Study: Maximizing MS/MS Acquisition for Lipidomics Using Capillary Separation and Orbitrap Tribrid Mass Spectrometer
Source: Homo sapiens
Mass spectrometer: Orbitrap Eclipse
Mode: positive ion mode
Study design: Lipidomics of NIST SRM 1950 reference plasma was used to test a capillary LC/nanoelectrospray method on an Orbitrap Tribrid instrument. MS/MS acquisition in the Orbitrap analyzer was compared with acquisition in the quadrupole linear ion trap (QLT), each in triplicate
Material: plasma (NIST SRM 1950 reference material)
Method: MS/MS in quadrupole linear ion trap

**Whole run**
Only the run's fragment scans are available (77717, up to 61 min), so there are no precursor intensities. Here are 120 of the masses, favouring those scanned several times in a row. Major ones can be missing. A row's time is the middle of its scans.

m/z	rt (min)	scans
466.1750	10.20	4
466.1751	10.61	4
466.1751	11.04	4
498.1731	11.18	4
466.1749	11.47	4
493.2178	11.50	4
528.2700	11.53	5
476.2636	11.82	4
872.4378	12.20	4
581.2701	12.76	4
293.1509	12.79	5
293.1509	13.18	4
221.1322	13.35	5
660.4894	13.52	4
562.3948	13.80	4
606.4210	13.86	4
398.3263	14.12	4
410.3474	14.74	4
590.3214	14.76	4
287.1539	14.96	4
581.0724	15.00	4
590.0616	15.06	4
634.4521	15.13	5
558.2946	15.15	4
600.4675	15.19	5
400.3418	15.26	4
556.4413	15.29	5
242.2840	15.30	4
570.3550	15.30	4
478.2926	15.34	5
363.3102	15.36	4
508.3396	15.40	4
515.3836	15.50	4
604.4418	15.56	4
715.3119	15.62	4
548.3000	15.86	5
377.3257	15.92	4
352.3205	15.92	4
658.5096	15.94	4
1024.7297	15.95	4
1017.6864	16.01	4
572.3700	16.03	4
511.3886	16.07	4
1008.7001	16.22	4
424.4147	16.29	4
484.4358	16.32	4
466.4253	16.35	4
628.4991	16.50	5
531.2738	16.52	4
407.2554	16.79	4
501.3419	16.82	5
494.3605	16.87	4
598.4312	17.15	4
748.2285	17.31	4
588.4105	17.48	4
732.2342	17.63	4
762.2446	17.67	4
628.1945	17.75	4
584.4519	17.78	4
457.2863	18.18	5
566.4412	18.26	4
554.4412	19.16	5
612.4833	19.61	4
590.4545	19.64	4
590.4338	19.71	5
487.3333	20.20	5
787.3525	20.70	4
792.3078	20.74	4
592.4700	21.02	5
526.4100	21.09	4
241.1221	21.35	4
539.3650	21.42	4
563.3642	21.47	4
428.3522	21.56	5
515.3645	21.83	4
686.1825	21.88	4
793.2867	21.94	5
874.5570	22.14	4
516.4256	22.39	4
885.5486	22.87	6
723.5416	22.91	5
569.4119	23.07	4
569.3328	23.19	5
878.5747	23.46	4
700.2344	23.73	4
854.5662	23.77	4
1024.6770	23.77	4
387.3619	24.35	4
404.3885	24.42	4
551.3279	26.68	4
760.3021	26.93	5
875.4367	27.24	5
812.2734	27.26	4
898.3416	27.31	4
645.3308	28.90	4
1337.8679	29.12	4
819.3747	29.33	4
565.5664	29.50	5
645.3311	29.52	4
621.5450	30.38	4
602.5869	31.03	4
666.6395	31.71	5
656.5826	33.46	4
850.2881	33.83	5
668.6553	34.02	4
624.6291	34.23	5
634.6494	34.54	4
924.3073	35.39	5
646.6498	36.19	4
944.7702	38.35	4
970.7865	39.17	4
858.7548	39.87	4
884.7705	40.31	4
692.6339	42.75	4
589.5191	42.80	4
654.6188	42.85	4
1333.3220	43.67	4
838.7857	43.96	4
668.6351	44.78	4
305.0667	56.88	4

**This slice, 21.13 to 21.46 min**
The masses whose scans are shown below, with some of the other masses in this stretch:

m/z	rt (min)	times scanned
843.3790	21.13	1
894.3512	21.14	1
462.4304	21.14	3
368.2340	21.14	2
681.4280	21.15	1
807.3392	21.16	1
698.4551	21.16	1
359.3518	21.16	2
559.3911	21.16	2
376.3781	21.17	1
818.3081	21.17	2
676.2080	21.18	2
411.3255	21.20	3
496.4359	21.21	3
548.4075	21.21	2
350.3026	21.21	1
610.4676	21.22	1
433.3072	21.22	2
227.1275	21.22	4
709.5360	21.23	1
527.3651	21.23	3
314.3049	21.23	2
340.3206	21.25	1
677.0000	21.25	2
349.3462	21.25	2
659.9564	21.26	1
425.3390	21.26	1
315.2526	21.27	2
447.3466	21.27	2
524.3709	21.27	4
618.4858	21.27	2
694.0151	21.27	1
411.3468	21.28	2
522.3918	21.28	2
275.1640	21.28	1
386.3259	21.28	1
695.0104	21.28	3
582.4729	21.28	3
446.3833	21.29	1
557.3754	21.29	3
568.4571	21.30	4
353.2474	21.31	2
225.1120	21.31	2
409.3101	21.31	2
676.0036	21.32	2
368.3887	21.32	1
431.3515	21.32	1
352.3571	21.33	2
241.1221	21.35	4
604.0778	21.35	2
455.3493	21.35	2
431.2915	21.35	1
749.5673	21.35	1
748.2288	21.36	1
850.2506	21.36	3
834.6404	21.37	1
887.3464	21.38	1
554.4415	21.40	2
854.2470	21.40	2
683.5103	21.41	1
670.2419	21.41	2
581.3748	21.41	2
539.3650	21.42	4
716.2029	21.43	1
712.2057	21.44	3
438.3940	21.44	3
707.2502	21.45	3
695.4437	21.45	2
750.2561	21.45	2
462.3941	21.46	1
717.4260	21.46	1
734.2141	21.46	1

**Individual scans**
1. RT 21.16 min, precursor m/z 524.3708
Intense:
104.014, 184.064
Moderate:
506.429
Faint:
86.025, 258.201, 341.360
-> Ion formula probably C26H55NO7P+. A better scan would help confirm this.

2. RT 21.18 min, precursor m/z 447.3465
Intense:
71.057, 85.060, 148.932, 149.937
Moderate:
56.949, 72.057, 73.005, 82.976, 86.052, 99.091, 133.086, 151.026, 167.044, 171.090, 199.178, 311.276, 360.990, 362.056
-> Ion formula probably C28H47O4+. Some main peaks are unassigned, so the spectrum may be mixed.

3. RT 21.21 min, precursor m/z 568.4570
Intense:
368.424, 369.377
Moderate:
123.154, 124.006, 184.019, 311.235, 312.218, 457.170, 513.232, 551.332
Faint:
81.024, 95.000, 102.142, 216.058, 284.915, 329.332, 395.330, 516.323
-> Ion formula probably C33H62NO6+. A better scan would help confirm this. Some main peaks are unassigned, so the spectrum may be mixed.

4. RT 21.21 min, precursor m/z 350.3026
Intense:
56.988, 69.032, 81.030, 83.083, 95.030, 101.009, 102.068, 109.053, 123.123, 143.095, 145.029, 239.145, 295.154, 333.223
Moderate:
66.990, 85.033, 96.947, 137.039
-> The ion is C20H41NNaO2+. Another ion of the same compound would help confirm this. Some main peaks are unassigned, so the spectrum may be mixed.

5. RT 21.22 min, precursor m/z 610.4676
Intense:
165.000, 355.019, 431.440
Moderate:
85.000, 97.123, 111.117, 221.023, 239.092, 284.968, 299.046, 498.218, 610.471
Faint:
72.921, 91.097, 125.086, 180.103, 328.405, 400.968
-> Ion formula probably C35H64NO7+. A better scan would help confirm this. Some main peaks are unassigned, so the spectrum may be mixed.

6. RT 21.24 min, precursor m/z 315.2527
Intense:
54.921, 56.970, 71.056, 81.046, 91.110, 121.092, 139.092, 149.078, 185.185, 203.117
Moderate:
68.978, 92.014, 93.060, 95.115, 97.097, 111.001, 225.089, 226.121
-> Ion formula probably C18H35O4+. A better scan would help confirm this. Some main peaks are unassigned, so the spectrum may be mixed.

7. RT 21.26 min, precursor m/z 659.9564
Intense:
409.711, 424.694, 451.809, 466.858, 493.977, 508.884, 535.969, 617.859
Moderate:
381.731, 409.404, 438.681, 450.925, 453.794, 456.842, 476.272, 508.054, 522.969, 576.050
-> Reads as inorganic or metal-containing ion.

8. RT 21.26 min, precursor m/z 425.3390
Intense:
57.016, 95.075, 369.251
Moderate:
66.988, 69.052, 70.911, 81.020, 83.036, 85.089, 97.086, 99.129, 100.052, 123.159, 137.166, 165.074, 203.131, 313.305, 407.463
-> No confident formula. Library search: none.

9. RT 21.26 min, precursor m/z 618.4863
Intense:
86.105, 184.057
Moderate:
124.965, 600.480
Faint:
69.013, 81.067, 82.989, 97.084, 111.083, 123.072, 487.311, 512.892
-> Ion formula probably C34H69NO6P+. A better scan would help confirm this.

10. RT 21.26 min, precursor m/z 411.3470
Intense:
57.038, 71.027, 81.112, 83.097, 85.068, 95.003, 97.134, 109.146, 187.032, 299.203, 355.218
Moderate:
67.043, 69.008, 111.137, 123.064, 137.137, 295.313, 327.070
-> The ion is C25H47O4+. A better scan would help confirm this. Some main peaks are unassigned, so the spectrum may be mixed.

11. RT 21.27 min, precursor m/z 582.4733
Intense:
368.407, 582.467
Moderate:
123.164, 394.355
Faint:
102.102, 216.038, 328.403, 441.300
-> The ion is C34H64NO6+. A better scan would help confirm this.

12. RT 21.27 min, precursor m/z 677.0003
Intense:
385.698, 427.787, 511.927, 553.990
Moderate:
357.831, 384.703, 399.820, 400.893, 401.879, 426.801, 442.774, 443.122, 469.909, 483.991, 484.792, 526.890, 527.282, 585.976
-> Reads as inorganic or metal-containing ion.

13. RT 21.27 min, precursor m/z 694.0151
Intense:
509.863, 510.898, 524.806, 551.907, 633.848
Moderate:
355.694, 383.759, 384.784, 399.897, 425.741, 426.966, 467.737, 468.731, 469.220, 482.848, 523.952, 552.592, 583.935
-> Reads as inorganic or metal-containing ion.

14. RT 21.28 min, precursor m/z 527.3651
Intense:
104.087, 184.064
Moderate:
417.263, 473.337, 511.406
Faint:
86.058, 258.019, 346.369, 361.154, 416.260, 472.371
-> Ion formula probably C33H52O3P+. A better scan would help confirm this.

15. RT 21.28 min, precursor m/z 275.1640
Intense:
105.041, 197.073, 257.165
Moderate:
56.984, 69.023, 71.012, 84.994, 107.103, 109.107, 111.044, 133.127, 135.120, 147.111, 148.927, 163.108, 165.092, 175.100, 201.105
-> No confident formula. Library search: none.

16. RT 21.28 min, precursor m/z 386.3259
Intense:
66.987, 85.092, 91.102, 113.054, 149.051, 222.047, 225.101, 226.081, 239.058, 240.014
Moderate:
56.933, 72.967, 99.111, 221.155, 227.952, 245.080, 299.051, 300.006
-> Ion formula probably C22H44NO4+. Some main peaks are unassigned, so the spectrum may be mixed.

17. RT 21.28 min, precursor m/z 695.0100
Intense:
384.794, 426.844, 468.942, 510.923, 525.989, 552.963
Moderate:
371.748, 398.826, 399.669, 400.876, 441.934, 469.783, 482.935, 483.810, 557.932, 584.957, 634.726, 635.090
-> Reads as inorganic or metal-containing ion.

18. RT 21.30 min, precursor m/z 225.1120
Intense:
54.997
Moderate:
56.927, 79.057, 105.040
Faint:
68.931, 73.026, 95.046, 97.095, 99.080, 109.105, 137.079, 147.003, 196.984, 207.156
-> The ion is C12H17O4+. A better scan would help confirm this.

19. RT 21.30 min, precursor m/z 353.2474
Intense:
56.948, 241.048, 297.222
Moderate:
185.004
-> The ion is C24H33O2+. A better scan would help confirm this. Some main peaks are unassigned, so the spectrum may be mixed.

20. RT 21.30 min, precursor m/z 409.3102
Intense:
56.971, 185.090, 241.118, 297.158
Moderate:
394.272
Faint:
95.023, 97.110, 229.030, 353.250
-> The ion is C28H41O2+. A better scan would help confirm this. Some main peaks are unassigned, so the spectrum may be mixed.

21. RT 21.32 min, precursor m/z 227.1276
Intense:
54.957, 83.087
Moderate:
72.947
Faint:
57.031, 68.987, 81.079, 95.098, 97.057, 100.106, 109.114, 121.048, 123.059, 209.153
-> The ion is C12H19O4+. A better scan would help confirm this. Some main peaks are unassigned, so the spectrum may be mixed.

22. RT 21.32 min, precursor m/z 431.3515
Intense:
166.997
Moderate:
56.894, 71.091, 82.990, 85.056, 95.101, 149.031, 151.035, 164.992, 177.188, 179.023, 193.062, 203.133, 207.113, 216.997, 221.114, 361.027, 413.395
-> The ion is C28H47O3+. A better scan would help confirm this. Some main peaks are unassigned, so the spectrum may be mixed.

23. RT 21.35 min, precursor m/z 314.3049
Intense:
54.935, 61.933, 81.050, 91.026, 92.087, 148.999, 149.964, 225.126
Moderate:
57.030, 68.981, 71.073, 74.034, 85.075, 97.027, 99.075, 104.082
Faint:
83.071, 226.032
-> Ion formula probably C19H40NO2+. Some main peaks are unassigned, so the spectrum may be mixed.

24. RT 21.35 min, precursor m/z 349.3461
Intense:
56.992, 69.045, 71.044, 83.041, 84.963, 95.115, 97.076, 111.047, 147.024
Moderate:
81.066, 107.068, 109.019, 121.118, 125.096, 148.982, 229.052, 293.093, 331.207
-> No confident formula. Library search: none.

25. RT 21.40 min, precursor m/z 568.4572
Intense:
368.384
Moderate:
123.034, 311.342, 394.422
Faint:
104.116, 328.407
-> Ion formula probably C33H62NO6+. A better scan would help confirm this.

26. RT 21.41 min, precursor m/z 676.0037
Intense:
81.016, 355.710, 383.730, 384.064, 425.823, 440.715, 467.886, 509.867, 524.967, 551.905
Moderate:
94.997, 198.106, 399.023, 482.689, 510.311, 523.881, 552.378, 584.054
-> Reads as inorganic or metal-containing ion.

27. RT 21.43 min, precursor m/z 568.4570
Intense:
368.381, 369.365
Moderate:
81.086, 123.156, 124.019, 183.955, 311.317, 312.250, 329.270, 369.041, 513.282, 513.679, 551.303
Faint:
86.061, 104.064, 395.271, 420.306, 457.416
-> The ion is C33H62NO6+. A better scan would help confirm this. Some main peaks are unassigned, so the spectrum may be mixed.

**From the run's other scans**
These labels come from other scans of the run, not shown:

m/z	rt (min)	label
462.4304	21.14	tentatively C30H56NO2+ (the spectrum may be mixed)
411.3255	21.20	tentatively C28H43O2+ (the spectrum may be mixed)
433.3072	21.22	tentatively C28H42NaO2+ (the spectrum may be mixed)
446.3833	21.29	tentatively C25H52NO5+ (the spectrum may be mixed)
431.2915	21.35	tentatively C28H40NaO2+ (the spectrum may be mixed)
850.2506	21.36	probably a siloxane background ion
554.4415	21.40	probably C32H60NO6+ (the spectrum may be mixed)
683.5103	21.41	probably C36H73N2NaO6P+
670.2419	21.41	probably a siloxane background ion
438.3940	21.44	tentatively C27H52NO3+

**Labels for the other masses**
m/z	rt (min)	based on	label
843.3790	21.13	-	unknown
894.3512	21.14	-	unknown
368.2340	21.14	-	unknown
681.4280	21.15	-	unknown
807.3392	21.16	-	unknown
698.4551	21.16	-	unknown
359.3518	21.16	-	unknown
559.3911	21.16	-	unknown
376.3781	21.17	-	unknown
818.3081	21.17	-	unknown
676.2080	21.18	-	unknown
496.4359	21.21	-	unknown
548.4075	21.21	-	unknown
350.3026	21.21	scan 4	probably C20H41NNaO2+ (the spectrum may be mixed)
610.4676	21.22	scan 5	tentatively C35H64NO7+ (the spectrum may be mixed)
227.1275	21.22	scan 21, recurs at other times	probably C12H19O4+ (the spectrum may be mixed) (perhaps background, or a peak's tail)
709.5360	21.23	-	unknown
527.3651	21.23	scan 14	tentatively C33H52O3P+
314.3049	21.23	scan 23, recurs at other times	tentatively C19H40NO2+ (the spectrum may be mixed) (perhaps background, or a peak's tail)
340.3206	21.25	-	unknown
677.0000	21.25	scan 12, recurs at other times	probably an inorganic or metal-containing ion (perhaps background, or a peak's tail)
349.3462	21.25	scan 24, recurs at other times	unknown (perhaps background, or a peak's tail)
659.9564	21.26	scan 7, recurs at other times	probably an inorganic or metal-containing ion (perhaps background, or a peak's tail)
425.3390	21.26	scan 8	unknown
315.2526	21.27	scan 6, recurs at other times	tentatively C18H35O4+ (the spectrum may be mixed) (perhaps background, or a peak's tail)
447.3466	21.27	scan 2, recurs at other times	tentatively C28H47O4+ (the spectrum may be mixed) (perhaps background, or a peak's tail)
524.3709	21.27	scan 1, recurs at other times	tentatively C26H55NO7P+ (perhaps background, or a peak's tail)
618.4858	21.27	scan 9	tentatively C34H69NO6P+
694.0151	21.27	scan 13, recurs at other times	probably an inorganic or metal-containing ion (perhaps background, or a peak's tail)
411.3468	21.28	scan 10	probably C25H47O4+ (the spectrum may be mixed)
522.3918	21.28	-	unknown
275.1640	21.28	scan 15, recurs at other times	unknown (perhaps background, or a peak's tail)
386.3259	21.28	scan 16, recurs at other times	tentatively C22H44NO4+ (the spectrum may be mixed) (perhaps background, or a peak's tail)
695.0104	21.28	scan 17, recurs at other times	probably an inorganic or metal-containing ion (perhaps background, or a peak's tail)
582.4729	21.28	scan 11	probably C34H64NO6+
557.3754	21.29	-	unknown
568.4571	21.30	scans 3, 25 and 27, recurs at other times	tentatively C33H62NO6+ (the spectrum may be mixed) (perhaps background, or a peak's tail)
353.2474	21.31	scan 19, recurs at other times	probably C24H33O2+ (the spectrum may be mixed) (perhaps background, or a peak's tail)
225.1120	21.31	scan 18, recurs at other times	probably C12H17O4+ (perhaps background, or a peak's tail)
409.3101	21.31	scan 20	probably C28H41O2+ (the spectrum may be mixed)
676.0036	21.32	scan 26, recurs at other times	probably an inorganic or metal-containing ion (perhaps background, or a peak's tail)
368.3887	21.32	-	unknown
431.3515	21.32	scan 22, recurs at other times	probably C28H47O3+ (the spectrum may be mixed) (perhaps background, or a peak's tail)
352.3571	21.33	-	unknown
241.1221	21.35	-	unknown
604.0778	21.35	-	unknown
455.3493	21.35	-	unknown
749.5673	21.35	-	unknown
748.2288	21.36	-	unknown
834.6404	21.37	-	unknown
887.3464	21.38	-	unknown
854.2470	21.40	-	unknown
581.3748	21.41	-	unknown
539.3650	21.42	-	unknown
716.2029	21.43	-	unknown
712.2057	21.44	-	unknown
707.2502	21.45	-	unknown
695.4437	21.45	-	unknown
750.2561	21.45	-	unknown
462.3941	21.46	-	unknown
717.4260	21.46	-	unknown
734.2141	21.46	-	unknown